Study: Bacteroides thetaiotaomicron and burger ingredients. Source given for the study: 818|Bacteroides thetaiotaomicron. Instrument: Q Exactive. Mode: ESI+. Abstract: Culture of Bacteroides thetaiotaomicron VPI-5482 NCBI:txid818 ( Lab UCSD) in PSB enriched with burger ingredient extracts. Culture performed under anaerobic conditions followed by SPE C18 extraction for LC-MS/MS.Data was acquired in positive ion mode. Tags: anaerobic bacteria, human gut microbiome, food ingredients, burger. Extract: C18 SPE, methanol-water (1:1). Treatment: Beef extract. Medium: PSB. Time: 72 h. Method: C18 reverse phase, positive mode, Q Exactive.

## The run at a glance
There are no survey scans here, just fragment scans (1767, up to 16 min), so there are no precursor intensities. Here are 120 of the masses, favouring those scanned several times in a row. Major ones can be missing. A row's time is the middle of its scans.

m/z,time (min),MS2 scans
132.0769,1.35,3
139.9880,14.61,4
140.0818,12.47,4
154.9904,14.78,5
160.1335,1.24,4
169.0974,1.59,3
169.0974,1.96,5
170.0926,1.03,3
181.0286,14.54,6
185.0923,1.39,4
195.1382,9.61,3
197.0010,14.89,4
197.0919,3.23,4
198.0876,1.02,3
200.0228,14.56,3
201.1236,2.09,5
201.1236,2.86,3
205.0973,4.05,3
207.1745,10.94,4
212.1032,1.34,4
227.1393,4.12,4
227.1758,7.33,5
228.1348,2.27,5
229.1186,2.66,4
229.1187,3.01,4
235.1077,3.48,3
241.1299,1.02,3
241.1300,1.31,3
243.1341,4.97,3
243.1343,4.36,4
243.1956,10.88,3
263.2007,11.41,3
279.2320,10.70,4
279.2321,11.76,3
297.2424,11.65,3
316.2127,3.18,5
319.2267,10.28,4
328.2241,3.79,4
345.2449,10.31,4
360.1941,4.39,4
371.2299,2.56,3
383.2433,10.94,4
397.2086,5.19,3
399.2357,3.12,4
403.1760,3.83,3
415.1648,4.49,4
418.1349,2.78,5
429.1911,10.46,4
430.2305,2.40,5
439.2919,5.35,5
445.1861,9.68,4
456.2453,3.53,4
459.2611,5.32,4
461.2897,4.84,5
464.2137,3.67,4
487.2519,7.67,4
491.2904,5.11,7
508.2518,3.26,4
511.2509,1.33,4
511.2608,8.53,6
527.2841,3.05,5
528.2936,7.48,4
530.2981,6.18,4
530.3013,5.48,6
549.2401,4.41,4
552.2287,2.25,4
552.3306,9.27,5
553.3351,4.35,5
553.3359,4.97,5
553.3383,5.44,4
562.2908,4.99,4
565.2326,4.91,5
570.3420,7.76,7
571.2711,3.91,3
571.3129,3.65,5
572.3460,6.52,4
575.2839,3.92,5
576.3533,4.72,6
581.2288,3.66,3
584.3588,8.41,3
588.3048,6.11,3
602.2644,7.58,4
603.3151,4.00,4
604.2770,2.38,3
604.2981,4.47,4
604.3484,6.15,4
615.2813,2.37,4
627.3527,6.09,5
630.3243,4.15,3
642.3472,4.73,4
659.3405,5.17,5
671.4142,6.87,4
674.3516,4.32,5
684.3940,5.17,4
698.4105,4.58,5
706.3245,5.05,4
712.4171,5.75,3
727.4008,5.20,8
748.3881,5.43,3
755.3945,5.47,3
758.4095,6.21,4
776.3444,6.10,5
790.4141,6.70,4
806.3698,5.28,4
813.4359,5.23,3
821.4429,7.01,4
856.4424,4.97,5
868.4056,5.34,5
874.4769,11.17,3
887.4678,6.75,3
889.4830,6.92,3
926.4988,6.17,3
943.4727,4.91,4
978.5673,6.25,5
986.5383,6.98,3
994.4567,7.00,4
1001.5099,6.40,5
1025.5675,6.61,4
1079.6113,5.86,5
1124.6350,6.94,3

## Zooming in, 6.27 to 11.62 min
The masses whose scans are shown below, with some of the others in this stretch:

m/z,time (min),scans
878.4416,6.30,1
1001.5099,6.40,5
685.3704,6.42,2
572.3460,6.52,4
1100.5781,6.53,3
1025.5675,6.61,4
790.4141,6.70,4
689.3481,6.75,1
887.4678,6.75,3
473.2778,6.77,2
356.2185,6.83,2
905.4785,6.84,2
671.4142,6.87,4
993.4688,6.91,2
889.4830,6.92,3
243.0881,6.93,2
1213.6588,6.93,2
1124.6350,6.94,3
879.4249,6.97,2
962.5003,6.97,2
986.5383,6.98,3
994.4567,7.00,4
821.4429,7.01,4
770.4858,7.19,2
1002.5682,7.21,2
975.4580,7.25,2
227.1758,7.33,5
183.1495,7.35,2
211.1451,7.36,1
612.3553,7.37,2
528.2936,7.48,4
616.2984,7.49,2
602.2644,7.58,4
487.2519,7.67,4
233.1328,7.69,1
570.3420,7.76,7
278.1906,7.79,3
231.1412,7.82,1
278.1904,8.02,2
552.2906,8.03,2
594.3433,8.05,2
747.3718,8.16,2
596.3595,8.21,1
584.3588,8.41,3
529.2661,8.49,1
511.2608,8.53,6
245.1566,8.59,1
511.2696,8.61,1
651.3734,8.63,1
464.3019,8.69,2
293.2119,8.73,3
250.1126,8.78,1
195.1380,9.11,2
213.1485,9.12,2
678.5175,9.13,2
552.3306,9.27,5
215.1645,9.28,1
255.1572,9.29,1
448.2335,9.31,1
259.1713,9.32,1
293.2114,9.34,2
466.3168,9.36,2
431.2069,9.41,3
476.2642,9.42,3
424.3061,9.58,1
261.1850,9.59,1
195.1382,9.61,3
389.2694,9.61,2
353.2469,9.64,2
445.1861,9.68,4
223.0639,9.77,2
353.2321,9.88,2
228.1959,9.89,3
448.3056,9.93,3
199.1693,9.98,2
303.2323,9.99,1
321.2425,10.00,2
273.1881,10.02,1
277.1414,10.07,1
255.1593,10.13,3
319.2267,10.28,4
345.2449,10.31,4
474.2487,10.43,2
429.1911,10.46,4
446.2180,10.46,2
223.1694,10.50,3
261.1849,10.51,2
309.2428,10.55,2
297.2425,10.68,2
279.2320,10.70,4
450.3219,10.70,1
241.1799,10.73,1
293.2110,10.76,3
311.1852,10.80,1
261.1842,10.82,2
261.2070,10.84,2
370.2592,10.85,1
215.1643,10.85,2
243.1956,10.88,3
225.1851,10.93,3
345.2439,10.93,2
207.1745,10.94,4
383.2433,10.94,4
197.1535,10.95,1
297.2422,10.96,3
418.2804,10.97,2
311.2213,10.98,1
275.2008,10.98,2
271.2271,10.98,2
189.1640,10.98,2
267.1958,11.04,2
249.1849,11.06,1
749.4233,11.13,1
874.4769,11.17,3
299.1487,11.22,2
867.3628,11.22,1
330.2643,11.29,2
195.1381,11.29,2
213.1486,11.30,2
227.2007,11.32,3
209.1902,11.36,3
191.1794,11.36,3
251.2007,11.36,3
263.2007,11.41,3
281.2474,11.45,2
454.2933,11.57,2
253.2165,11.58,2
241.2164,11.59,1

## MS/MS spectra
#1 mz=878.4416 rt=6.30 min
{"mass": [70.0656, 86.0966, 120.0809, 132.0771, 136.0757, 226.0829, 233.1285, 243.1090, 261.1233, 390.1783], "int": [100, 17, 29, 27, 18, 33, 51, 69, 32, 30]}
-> Tentative composition C43H60N9O11+. Estimated probability 0.81.
Annotated peaks: 261.1233 C14H17N2O3+; 243.1090 C9H15N4O4+; 233.1285 C13H17N2O2+; 136.0757 C8H10NO+; 132.0771 C4H10N3O2+; 120.0809 C8H10N+; 86.0966 C5H12N+; 70.0656 C4H8N+

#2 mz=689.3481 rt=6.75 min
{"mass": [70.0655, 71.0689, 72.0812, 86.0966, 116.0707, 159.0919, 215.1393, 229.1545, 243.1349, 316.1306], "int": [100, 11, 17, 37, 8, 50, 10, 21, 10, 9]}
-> Fragments with one fitting formula: 159.0919 C10H11N2+, 116.0707 C5H10NO2+, 86.0966 C5H12N+, 72.0812 C4H10N+, 70.0655 C4H8N+. Often a marker: 159.0919 (tryptophan immonium), 86.0966 (leucine or isoleucine immonium), 70.0655 (proline immonium); isomers are possible.

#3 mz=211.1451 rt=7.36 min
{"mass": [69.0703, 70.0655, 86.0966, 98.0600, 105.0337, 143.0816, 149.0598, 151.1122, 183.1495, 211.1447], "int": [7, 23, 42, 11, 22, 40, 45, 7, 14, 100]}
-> Tentative composition C11H19N2O2+. May be an in-source fragment. Estimated probability 0.90.
Annotated peaks: 211.1447 precursor; 183.1495 C10H19N2O+; 151.1122 C10H15O+; 143.0816 C6H11N2O2+; 105.0337 C7H5O+; 98.0600 C5H8NO+; 86.0966 C5H12N+; 70.0655 C4H8N+; 69.0703 C5H9+

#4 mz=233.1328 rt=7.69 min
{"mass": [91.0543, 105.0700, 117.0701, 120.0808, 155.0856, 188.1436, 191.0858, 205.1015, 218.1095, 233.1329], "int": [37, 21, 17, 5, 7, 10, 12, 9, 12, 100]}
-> Losses from the precursor: C2H4 to 205.1015, C3H6 to 191.0858, C6H6 to 155.0856. Fragments with one fitting formula: 155.0856 C12H11+.

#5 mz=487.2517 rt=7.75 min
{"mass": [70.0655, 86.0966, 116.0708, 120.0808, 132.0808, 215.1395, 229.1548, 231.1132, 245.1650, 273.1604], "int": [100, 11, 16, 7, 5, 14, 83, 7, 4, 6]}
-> Tentative composition C20H35N6O8+. This spectrum alone may not be enough to confirm it. Estimated probability 0.62.
Annotated peaks: 273.1604 C16H21N2O2+; 245.1650 C15H21N2O+; 231.1132 C13H15N2O2+; 229.1548 C11H21N2O3+; 215.1395 C10H19N2O3+; 132.0808 C9H10N+; 120.0808 C8H10N+; 116.0708 C5H10NO2+; 86.0966 C5H12N+; 70.0655 C4H8N+
Possible structures for C20H34N6O8 [M+H]+ (probability): CC(NC(=O)C(N)CC(=O)O)C(=O)NCC(=O)N1CCCC1C(=O)NC(CCCCN)C(=O)O (in silico) (0.12); not listed (0.88)

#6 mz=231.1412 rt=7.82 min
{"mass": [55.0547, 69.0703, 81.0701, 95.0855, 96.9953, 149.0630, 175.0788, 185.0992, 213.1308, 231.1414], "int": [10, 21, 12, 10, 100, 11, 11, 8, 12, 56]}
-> Tentative composition C12H23O2S+. This spectrum alone may not be enough to confirm it.

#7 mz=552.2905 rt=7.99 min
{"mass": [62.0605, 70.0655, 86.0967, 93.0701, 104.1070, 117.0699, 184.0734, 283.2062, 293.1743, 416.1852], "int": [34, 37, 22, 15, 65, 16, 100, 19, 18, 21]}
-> Fragments with one fitting formula: 117.0699 C9H9+, 104.1070 C5H14NO+, 93.0701 C7H9+, 86.0967 C5H12N+, 70.0655 C4H8N+, 62.0605 C2H8NO+. Often a marker: 104.1070 (choline), 70.0655 (proline immonium); isomers are possible.

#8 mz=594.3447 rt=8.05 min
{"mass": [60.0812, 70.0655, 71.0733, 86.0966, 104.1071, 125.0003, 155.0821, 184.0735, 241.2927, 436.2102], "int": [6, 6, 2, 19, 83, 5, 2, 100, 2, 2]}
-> Fragments with one fitting formula: 104.1071 C5H14NO+, 86.0966 C5H12N+, 70.0655 C4H8N+, 60.0812 C3H10N+. Often a marker: 104.1071 (choline); isomers are possible.

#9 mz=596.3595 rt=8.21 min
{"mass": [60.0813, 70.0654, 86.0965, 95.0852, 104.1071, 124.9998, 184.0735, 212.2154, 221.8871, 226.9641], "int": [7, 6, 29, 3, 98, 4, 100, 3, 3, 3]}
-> Likely the lipid PC 20:1;O2 (C28H54NO10P, [M+H]+). Estimated probability 0.81.
Annotated peaks: 184.0735 C5H15NO4P+; 124.9998 C2H6O4P+; 104.1071 C5H14NO+; 86.0965 C5H12N+; 70.0654 C4H8N+; 60.0813 C3H10N+

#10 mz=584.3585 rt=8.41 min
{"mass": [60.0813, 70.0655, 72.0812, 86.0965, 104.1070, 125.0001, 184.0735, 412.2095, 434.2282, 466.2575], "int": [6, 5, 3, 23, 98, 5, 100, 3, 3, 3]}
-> Formula candidates: C27H55NO10P+, score 0.09. Fragments with one fitting formula: 104.1070 C5H14NO+, 86.0965 C5H12N+, 60.0813 C3H10N+. Often a marker: 104.1070 (choline); isomers are possible.

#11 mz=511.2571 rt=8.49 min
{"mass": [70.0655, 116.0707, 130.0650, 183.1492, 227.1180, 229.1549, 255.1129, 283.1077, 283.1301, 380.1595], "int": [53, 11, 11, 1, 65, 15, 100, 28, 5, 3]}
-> Fragments with one fitting formula: 130.0650 C9H8N+, 116.0707 C5H10NO2+, 70.0655 C4H8N+. Often a marker: 70.0655 (proline immonium); isomers are possible.

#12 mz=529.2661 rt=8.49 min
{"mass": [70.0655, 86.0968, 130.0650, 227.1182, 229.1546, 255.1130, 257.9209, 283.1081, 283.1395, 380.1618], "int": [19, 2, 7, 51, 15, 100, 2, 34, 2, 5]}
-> Formula candidates: C27H37N4O7+, score 0.21. Fragments with one fitting formula: 130.0650 C9H8N+, 70.0655 C4H8N+. Often a marker: 70.0655 (proline immonium); isomers are possible.

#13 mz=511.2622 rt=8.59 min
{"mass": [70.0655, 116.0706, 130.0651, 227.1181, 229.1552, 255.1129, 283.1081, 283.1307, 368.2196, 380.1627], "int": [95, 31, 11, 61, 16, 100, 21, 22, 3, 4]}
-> Fragments with one fitting formula: 130.0651 C9H8N+, 116.0706 C5H10NO2+, 70.0655 C4H8N+. Often a marker: 70.0655 (proline immonium); isomers are possible.

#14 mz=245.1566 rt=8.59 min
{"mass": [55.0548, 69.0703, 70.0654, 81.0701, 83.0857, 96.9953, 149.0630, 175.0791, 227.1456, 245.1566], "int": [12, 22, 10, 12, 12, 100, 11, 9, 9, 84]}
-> Fragments with one fitting formula: 83.0857 C6H11+, 81.0701 C6H9+, 69.0703 C5H9+, 55.0548 C4H7+.

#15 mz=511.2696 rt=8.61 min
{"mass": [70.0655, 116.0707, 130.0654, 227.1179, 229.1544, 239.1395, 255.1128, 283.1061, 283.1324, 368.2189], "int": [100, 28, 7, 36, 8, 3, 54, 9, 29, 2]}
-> Fragments with one fitting formula: 130.0654 C9H8N+, 116.0707 C5H10NO2+, 70.0655 C4H8N+. Often a marker: 70.0655 (proline immonium); isomers are possible.

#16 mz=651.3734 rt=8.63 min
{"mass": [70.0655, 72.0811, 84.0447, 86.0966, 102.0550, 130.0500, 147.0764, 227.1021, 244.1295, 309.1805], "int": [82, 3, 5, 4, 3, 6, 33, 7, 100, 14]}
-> Tentative composition C31H51N6O9+. Estimated probability 0.77.
Annotated peaks: 309.1805 C16H25N2O4+; 244.1295 C10H18N3O4+; 227.1021 C10H15N2O4+; 147.0764 C5H11N2O3+; 130.0500 C5H8NO3+; 86.0966 C5H12N+; 84.0447 C4H6NO+; 70.0655 C4H8N+

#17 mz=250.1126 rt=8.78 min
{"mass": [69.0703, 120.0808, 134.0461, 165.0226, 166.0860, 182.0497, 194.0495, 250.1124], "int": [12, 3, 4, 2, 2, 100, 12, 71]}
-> [M+H]+ of C11H15N5S; best candidate, uncertain: N-(3-methylbut-2-enyl)-2-methylsulfanyl-7H-purin-6-amine, CSc1nc(NCC=C(C)C)c2[nH]cnc2n1. Estimated probability 0.62.
Annotated peaks: 250.1124 precursor; 194.0495 C7H8N5S+; 182.0497 C6H8N5S+; 69.0703 C5H9+
Possible structures for C11H15N5S [M+H]+ (probability): N-(3-methylbut-2-enyl)-2-methylsulfanyl-7H-purin-6-amine, CSc1nc(NCC=C(C)C)c2[nH]cnc2n1 (0.62); not listed (0.38)

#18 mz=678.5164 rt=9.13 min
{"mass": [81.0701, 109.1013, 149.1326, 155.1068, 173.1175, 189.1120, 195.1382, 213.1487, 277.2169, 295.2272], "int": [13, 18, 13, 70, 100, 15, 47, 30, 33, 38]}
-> Ion C36H72NO10+, likely [M+NH4]+ of C36H68O10; structure open. Estimated probability 0.73.
Annotated peaks: 295.2272 C18H31O3+; 277.2169 C18H29O2+; 213.1487 C12H21O3+; 195.1382 C12H19O2+; 189.1120 C9H17O4+; 173.1175 C9H17O3+; 155.1068 C9H15O2+; 149.1326 C11H17+; 109.1013 C8H13+; 81.0701 C6H9+

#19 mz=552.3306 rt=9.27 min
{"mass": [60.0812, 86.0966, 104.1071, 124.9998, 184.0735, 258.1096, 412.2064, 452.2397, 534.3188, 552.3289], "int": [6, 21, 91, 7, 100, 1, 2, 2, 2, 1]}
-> A weak lead: LPC 18:2;O2, C26H50NO9P, [M+H]+. Estimated probability 0.91.
Annotated peaks: 552.3289 precursor; 184.0735 C5H15NO4P+; 124.9998 C2H6O4P+; 104.1071 C5H14NO+; 86.0966 C5H12N+; 60.0812 C3H10N+

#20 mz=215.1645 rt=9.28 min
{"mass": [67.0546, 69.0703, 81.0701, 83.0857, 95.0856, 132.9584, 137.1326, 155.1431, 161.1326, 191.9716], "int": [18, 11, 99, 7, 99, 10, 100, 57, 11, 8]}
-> Ion C12H23O3+, likely [M+H]+ of C12H22O3; structure open. Estimated probability 0.96.
Annotated peaks: 161.1326 C12H17+; 155.1431 C10H19O+; 137.1326 C10H17+; 95.0856 C7H11+; 83.0857 C6H11+; 81.0701 C6H9+; 69.0703 C5H9+; 67.0546 C5H7+

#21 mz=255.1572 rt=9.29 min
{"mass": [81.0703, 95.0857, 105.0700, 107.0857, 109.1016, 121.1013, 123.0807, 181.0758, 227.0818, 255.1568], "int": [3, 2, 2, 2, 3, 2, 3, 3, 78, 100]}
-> Tentative composition C12H24NaO4+.

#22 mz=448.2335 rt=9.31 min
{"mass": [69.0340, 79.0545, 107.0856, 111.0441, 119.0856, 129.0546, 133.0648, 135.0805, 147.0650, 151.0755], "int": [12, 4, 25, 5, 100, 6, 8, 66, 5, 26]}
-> Ion C24H34NO7+, likely [M+NH4]+ of C24H30O7; structure open. Estimated probability 0.77.
Annotated peaks: 151.0755 C9H11O2+; 147.0650 C6H11O4+; 135.0805 C9H11O+; 133.0648 C9H9O+; 129.0546 C6H9O3+; 119.0856 C9H11+; 111.0441 C6H7O2+; 107.0856 C8H11+; 69.0340 C4H5O+

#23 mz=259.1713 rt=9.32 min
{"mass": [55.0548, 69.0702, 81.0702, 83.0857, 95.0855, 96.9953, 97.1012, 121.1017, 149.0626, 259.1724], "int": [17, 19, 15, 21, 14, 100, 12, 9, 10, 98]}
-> Fragments with one fitting formula: 121.1017 C9H13+, 97.1012 C7H13+, 95.0855 C7H11+, 83.0857 C6H11+, 81.0702 C6H9+, 69.0702 C5H9+, 55.0548 C4H7+.

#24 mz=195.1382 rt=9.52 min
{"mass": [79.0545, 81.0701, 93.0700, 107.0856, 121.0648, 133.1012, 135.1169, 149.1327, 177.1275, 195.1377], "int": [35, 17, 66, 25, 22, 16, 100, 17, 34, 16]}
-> The ion is C12H19O2+. Estimated probability 1.00.
Annotated peaks: 195.1377 precursor; 177.1275 C12H17O+; 149.1327 C11H17+; 135.1169 C10H15+; 133.1012 C10H13+; 121.0648 C8H9O+; 107.0856 C8H11+; 93.0700 C7H9+; 81.0701 C6H9+; 79.0545 C6H7+

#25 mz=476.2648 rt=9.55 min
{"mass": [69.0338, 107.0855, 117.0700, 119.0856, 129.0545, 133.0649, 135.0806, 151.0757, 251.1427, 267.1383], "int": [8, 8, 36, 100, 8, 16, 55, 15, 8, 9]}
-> Tentative composition C26H38NO7+. Estimated probability 0.61.
Annotated peaks: 267.1383 C18H19O2+; 251.1427 C18H19O+; 151.0757 C9H11O2+; 135.0806 C9H11O+; 133.0649 C9H9O+; 129.0545 C6H9O3+; 119.0856 C9H11+; 117.0700 C9H9+; 107.0855 C8H11+; 69.0338 C4H5O+

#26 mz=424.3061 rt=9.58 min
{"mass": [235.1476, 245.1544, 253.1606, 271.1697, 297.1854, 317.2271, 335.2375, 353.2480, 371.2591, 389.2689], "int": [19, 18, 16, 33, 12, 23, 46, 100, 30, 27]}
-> [M+NH4]+ of C24H38O5; best candidate, uncertain: 7-Ketodeoxycholic acid, CC(CCC(=O)O)C1CCC2C3C(=O)CC4CC(O)CCC4(C)C3CC(O)C12C. Estimated probability 0.65.
Annotated peaks: 389.2689 C24H37O4+; 371.2591 C24H35O3+; 353.2480 C24H33O2+; 335.2375 C24H31O+
Possible structures for C24H38O5 [M+NH4]+ (probability): 7-Ketodeoxycholic acid, CC(CCC(=O)O)C1CCC2C3C(=O)CC4CC(O)CCC4(C)C3CC(O)C12C (0.65); not listed (0.35)

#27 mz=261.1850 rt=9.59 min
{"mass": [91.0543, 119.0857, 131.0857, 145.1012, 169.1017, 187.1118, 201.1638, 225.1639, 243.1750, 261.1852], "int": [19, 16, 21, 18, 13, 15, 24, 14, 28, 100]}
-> Losses from the precursor: H2O to 243.1750, 2 H2O to 225.1639, C2H4O2 to 201.1638. Fragments with one fitting formula: 145.1012 C11H13+, 131.0857 C10H11+, 119.0857 C9H11+, 91.0543 C7H7+. Often a marker: 91.0543 (benzyl or tropylium); isomers are possible.

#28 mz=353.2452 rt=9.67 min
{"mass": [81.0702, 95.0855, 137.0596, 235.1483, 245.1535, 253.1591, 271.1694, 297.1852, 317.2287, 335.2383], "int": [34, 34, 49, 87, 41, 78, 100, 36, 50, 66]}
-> Formula candidates: C19H33N2O4+, score 0.71. Top candidate: [M+H]+ of C19H32N2O4. If C19H33N2O4+: fragments: 271.1694 C18H23O2+, 253.1591 C18H21O+, 245.1535 C16H21O2+, 235.1483 C18H19+, 137.0596 C8H9O2+, 95.0855 C7H11+, 81.0702 C6H9+.

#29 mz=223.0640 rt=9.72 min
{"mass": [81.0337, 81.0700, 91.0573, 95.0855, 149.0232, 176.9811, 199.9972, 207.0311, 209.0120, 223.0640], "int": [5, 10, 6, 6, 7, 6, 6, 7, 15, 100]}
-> Fragments with one fitting formula: 95.0855 C7H11+, 81.0700 C6H9+, 81.0337 C5H5O+.

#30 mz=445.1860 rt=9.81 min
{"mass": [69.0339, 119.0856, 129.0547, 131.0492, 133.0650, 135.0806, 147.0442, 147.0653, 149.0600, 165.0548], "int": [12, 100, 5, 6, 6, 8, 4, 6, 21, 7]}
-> Ion C24H29O8+, likely [M+H]+ of C24H28O8; structure open. Estimated probability 0.75.
Annotated peaks: 165.0548 C9H9O3+; 149.0600 C9H9O2+; 147.0653 C6H11O4+; 147.0442 C9H7O2+; 135.0806 C9H11O+; 133.0650 C9H9O+; 131.0492 C9H7O+; 129.0547 C6H9O3+; 119.0856 C9H11+; 69.0339 C4H5O+

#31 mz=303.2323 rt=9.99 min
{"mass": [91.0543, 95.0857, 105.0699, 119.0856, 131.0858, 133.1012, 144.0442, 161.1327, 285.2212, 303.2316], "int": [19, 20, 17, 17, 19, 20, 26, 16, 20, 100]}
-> The ion is C20H31O2+. Estimated probability 1.00.
Annotated peaks: 303.2316 precursor; 285.2212 C20H29O+; 161.1327 C12H17+; 133.1012 C10H13+; 131.0858 C10H11+; 119.0856 C9H11+; 105.0699 C8H9+; 95.0857 C7H11+; 91.0543 C7H7+

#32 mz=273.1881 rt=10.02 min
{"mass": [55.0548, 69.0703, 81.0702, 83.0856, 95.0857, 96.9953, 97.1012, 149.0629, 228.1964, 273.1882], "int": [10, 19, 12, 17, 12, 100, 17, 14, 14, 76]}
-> Fragments with one fitting formula: 97.1012 C7H13+, 95.0857 C7H11+, 83.0856 C6H11+, 81.0702 C6H9+, 69.0703 C5H9+, 55.0548 C4H7+.

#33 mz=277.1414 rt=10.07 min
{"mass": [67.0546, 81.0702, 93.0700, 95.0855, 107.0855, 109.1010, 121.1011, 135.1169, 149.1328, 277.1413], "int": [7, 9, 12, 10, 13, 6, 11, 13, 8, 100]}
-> Fragments with one fitting formula: 149.1328 C11H17+, 135.1169 C10H15+, 121.1011 C9H13+, 109.1010 C8H13+, 107.0855 C8H11+, 95.0855 C7H11+, 93.0700 C7H9+, 81.0702 C6H9+, 67.0546 C5H7+.

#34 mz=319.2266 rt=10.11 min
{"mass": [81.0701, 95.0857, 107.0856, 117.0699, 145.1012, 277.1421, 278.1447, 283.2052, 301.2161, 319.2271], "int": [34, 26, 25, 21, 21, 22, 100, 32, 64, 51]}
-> The ion is C20H31O3+. Estimated probability 1.00.
Annotated peaks: 319.2271 precursor; 301.2161 C20H29O2+; 283.2052 C20H27O+; 145.1012 C11H13+; 117.0699 C9H9+; 107.0856 C8H11+; 95.0857 C7H11+; 81.0701 C6H9+
Possible structures for C20H32O4 [M+H-H2O]+ (probability): 11-deoxy Prostaglandin E2, CCCCCC(O)C=CC1CCC(=O)C1CC=CCCCC(=O)O (0.20); CCCCCCC(O)C=CC1CCC(=O)C1CC=CCCC(=O)O (0.06); not listed (0.74)

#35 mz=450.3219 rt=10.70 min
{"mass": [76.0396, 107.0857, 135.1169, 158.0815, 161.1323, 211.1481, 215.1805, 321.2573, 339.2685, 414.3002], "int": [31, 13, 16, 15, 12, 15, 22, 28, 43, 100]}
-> [M+H]+, C26H43NO5, CC(CCC(=O)NCC(=O)O)C1CCC2C3C(O)CC4CC(O)CCC4(C)C3CCC12C, Glycoursodeoxycholic acid [level 2] Could also be glycodeoxycholic acid (CC(CCC(=O)NCC(=O)O)C1CCC2C3CCC4CC(O)CCC4(C)C3CC(O)C12C).
Annotated peaks: 414.3002 C26H40NO3+; 339.2685 C24H35O+; 321.2573 C24H33+; 215.1805 C16H23+; 211.1481 C16H19+; 161.1323 C12H17+; 158.0815 C7H12NO3+; 135.1169 C10H15+; 107.0857 C8H11+; 76.0396 C2H6NO2+

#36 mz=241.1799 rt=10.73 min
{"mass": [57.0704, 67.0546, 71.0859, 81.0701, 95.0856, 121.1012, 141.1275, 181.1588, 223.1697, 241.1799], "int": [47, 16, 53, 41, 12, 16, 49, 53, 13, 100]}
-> The ion is C14H25O3+. Estimated probability 1.00.
Annotated peaks: 241.1799 precursor; 223.1697 C14H23O2+; 181.1588 C12H21O+; 141.1275 C9H17O+; 121.1012 C9H13+; 95.0856 C7H11+; 81.0701 C6H9+; 71.0859 C5H11+; 67.0546 C5H7+; 57.0704 C4H9+

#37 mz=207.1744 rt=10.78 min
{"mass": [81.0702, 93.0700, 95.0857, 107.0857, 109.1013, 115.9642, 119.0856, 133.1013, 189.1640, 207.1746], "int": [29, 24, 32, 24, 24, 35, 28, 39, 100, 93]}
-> The ion is C14H23O+. Estimated probability 1.00.
Annotated peaks: 207.1746 precursor; 189.1640 C14H21+; 133.1013 C10H13+; 119.0856 C9H11+; 109.1013 C8H13+; 107.0857 C8H11+; 95.0857 C7H11+; 93.0700 C7H9+; 81.0702 C6H9+

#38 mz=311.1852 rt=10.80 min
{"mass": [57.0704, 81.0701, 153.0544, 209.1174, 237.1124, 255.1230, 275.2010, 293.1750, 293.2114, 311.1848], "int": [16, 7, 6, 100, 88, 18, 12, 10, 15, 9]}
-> The ion is C17H27O5+. Estimated probability 0.99.
Annotated peaks: 311.1848 precursor; 293.1750 C17H25O4+; 255.1230 C13H19O5+; 237.1124 C13H17O4+; 209.1174 C12H17O3+; 153.0544 C8H9O3+; 81.0701 C6H9+; 57.0704 C4H9+

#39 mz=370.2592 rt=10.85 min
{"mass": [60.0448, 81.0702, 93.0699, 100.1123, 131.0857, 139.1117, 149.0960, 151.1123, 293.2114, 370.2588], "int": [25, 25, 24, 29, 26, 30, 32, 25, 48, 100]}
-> The ion is C20H36NO5+. Estimated probability 0.93.
Annotated peaks: 370.2588 precursor; 293.2114 C18H29O3+; 151.1123 C10H15O+; 149.0960 C10H13O+; 139.1117 C9H15O+; 131.0857 C10H11+; 100.1123 C6H14N+; 93.0699 C7H9+; 81.0702 C6H9+; 60.0448 C2H6NO+

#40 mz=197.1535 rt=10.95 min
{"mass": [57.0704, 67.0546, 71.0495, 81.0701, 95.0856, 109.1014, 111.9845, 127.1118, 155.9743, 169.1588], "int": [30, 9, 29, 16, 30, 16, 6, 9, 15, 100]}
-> The ion is C12H21O2+. Estimated probability 1.00.
Annotated peaks: 169.1588 C11H21O+; 127.1118 C8H15O+; 109.1014 C8H13+; 95.0856 C7H11+; 81.0701 C6H9+; 71.0495 C4H7O+; 67.0546 C5H7+; 57.0704 C4H9+

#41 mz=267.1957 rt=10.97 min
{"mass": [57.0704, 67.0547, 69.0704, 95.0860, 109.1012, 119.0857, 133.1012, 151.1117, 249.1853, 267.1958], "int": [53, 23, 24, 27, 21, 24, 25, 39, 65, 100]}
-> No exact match. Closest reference: FA 18:2;O3 ([M+H-2H2O]+ 293.2111), shifted by -26.0157 (-C2H2). That gives C16H27O3+. The link is tentative.
Annotated peaks: 267.1958 precursor; 249.1853 C16H25O2+; 151.1117 C10H15O+; 133.1012 C10H13+; 119.0857 C9H11+; 109.1012 C8H13+; 95.0860 C7H11+; 69.0704 C5H9+; 67.0547 C5H7+; 57.0704 C4H9+

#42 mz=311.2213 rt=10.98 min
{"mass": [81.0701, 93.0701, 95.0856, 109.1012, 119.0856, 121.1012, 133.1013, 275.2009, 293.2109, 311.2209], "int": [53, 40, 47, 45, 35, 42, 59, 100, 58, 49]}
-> The ion is C18H31O4+. Estimated probability 1.00.
Annotated peaks: 311.2209 precursor; 293.2109 C18H29O3+; 275.2009 C18H27O2+; 133.1013 C10H13+; 121.1012 C9H13+; 119.0856 C9H11+; 109.1012 C8H13+; 95.0856 C7H11+; 93.0701 C7H9+; 81.0701 C6H9+

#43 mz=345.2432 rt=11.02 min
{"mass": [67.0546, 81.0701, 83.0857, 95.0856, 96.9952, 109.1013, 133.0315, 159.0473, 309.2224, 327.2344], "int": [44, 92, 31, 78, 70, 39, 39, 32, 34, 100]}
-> Tentative composition C22H33O3+. Estimated probability 0.78.
Annotated peaks: 309.2224 C22H29O+; 109.1013 C8H13+; 95.0856 C7H11+; 83.0857 C6H11+; 81.0701 C6H9+; 67.0546 C5H7+

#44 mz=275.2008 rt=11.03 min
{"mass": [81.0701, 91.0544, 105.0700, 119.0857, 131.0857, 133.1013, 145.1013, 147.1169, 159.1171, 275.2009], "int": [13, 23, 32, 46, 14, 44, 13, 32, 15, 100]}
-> The ion is C18H27O2+. Estimated probability 1.00. Class: Fatty Acyls.
Annotated peaks: 275.2009 precursor; 159.1171 C12H15+; 147.1169 C11H15+; 145.1013 C11H13+; 133.1013 C10H13+; 131.0857 C10H11+; 119.0857 C9H11+; 105.0700 C8H9+; 91.0544 C7H7+; 81.0701 C6H9+

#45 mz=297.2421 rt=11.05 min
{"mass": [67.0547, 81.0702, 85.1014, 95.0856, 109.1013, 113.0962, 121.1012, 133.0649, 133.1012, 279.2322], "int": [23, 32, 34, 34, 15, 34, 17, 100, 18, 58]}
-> The ion is C18H33O3+. Estimated probability 1.00.
Annotated peaks: 279.2322 C18H31O2+; 133.1012 C10H13+; 133.0649 C9H9O+; 121.1012 C9H13+; 113.0962 C7H13O+; 109.1013 C8H13+; 95.0856 C7H11+; 85.1014 C6H13+; 81.0702 C6H9+; 67.0547 C5H7+

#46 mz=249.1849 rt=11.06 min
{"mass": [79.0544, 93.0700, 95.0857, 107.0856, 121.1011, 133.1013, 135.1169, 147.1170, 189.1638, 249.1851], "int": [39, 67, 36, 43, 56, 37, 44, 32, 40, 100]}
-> The ion is C16H25O2+. Estimated probability 1.00.
Annotated peaks: 249.1851 precursor; 189.1638 C14H21+; 147.1170 C11H15+; 135.1169 C10H15+; 133.1013 C10H13+; 121.1011 C9H13+; 107.0856 C8H11+; 95.0857 C7H11+; 93.0700 C7H9+; 79.0544 C6H7+

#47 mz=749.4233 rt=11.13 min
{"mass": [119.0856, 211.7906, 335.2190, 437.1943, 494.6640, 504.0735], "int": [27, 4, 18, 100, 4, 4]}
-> Formula candidates: C42H62NaO10+, score 0.38. Fragments with one fitting formula: 119.0856 C9H11+.

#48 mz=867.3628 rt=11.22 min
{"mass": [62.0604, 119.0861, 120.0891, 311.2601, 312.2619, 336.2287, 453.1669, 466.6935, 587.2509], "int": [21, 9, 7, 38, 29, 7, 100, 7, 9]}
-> Fragments with one fitting formula: 119.0861 C9H11+, 62.0604 C2H8NO+.

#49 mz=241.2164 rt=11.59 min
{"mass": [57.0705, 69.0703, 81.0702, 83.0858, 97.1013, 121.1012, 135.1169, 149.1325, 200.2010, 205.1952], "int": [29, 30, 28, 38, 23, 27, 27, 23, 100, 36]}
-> The ion is C15H29O2+. Estimated probability 1.00.
Annotated peaks: 205.1952 C15H25+; 121.1012 C9H13+; 97.1013 C7H13+; 83.0858 C6H11+; 81.0702 C6H9+; 69.0703 C5H9+; 57.0705 C4H9+

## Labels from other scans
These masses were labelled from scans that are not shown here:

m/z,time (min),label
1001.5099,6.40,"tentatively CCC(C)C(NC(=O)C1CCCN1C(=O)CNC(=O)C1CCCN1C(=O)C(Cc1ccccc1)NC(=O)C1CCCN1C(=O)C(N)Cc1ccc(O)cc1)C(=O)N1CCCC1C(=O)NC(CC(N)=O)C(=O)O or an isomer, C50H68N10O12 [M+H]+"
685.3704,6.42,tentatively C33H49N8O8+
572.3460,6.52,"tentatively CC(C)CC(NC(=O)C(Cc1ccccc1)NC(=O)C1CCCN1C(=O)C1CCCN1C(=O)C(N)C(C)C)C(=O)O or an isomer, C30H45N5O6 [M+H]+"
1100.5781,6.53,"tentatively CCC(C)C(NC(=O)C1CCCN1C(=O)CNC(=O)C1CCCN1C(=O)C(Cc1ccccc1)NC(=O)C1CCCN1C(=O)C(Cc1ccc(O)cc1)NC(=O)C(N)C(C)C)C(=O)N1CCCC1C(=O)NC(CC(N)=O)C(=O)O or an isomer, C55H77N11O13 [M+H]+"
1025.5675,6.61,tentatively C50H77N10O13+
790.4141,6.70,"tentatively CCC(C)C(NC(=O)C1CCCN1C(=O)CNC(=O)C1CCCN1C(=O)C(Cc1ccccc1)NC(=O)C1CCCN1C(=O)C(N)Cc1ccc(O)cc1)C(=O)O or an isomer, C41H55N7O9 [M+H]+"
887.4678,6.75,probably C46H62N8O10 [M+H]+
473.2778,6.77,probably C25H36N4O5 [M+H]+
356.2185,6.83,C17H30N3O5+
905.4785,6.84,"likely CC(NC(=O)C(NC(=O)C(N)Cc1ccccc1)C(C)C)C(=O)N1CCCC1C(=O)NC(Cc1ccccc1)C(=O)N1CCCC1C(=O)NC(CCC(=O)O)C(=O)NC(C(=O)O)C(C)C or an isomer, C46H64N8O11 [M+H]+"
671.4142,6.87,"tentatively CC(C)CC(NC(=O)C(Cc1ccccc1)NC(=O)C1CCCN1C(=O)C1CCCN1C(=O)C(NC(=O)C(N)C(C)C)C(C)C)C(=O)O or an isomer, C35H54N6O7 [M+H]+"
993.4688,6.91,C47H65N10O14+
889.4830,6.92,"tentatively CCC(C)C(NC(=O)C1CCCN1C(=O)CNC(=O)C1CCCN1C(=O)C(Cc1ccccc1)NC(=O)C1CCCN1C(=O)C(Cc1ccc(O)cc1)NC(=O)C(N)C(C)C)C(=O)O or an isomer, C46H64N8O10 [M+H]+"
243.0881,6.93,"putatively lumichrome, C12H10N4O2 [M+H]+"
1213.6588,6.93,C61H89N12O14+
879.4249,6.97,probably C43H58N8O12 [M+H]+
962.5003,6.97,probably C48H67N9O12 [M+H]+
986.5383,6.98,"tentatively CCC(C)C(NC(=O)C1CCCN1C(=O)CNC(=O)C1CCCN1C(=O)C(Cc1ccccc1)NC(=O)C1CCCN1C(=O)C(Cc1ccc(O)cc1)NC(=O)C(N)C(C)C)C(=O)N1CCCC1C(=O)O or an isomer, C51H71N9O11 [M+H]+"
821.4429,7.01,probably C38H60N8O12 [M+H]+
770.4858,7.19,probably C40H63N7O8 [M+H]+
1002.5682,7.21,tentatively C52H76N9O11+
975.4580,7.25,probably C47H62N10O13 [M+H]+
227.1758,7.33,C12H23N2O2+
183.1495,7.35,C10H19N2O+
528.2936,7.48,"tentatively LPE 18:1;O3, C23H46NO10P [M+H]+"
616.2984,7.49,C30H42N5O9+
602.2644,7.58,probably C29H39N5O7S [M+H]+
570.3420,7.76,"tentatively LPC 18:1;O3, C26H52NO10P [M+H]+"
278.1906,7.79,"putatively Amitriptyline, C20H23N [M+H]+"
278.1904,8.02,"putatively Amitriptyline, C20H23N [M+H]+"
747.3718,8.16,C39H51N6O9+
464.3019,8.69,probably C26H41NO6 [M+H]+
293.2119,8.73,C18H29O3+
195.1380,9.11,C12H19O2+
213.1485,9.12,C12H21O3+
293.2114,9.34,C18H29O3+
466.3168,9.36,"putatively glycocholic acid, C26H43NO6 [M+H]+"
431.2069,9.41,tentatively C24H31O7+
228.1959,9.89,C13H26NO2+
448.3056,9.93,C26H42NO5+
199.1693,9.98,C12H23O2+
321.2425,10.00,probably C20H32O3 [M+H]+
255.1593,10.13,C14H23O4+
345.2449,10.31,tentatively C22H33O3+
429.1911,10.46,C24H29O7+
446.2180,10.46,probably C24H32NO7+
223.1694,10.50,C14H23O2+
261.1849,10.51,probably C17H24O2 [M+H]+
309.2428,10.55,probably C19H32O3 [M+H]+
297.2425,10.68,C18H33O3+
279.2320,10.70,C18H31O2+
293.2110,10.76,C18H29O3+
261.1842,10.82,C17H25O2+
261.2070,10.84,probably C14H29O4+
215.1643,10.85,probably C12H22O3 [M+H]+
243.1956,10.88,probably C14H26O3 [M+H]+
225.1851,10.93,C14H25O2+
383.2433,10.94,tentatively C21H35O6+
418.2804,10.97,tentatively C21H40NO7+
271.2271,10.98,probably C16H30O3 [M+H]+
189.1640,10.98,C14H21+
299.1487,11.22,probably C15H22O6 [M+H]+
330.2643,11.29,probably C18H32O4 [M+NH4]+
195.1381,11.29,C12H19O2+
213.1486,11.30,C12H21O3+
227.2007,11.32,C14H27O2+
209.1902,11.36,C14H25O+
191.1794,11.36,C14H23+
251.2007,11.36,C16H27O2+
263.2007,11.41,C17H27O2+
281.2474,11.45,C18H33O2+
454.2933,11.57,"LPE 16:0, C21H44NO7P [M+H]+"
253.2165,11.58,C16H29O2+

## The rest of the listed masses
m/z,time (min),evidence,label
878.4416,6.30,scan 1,tentatively C43H60N9O11+
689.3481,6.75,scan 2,unknown
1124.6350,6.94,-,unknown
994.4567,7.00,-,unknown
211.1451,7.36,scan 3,tentatively C11H19N2O2+
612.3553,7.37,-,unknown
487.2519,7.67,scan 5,tentatively C20H35N6O8+
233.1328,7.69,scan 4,unknown
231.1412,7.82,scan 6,tentatively C12H23O2S+
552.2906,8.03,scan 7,unknown
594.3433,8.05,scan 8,unknown
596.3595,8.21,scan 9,"likely PC 20:1;O2, C28H54NO10P [M+H]+"
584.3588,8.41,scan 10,unknown
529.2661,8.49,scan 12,unknown
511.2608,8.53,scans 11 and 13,unknown
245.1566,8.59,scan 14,unknown
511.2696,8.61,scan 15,unknown
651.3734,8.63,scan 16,tentatively C31H51N6O9+
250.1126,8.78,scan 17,"tentatively N-(3-methylbut-2-enyl)-2-methylsulfanyl-7H-purin-6-amine, C11H15N5S [M+H]+"
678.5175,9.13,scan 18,probably C36H68O10 [M+NH4]+
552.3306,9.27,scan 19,"tentatively LPC 18:2;O2, C26H50NO9P [M+H]+"
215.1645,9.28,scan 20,probably C12H22O3 [M+H]+
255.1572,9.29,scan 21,tentatively C12H24NaO4+
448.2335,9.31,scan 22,probably C24H30O7 [M+NH4]+
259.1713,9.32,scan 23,unknown
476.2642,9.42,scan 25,tentatively C26H38NO7+
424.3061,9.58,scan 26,"tentatively 7-Ketodeoxycholic acid, C24H38O5 [M+NH4]+"
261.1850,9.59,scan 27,unknown
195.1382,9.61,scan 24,C12H19O2+
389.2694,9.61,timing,probably [M+H-H2O]+ of the molecule that gives 424.3061 (tentatively 7-Ketodeoxycholic acid)
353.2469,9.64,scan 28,unknown
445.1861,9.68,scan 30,probably C24H28O8 [M+H]+
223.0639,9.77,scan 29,unknown
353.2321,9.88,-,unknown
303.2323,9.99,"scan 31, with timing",probably [M+H-H2O]+ of the molecule that gives 321.2425 (C20H32O3)
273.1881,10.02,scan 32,unknown
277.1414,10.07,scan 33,unknown
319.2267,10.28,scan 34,C20H31O3+
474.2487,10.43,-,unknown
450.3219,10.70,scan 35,"putatively Glycoursodeoxycholic acid or an isomer, C26H43NO5 [M+H]+"
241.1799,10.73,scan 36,C14H25O3+
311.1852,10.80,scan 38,C17H27O5+
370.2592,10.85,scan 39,C20H36NO5+
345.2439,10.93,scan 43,tentatively C22H33O3+
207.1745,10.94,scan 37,C14H23O+
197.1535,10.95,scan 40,C12H21O2+
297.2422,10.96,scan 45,C18H33O3+
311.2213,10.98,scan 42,C18H31O4+
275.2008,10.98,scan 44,C18H27O2+
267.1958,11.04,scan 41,C16H27O3+
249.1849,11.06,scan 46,C16H25O2+
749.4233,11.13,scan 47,unknown
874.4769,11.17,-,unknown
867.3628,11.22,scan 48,unknown
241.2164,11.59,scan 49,C15H29O2+

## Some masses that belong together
- At 9.58 min, 2 masses probably come from one molecule, tentatively 7-Ketodeoxycholic acid (C24H38O5): 424.3061 [M+NH4]+ and 389.2694 [M+H-H2O]+.
- At 10.00 min, 2 masses probably come from one molecule, C20H32O3: 321.2425 [M+H]+ and 303.2323 [M+H-H2O]+.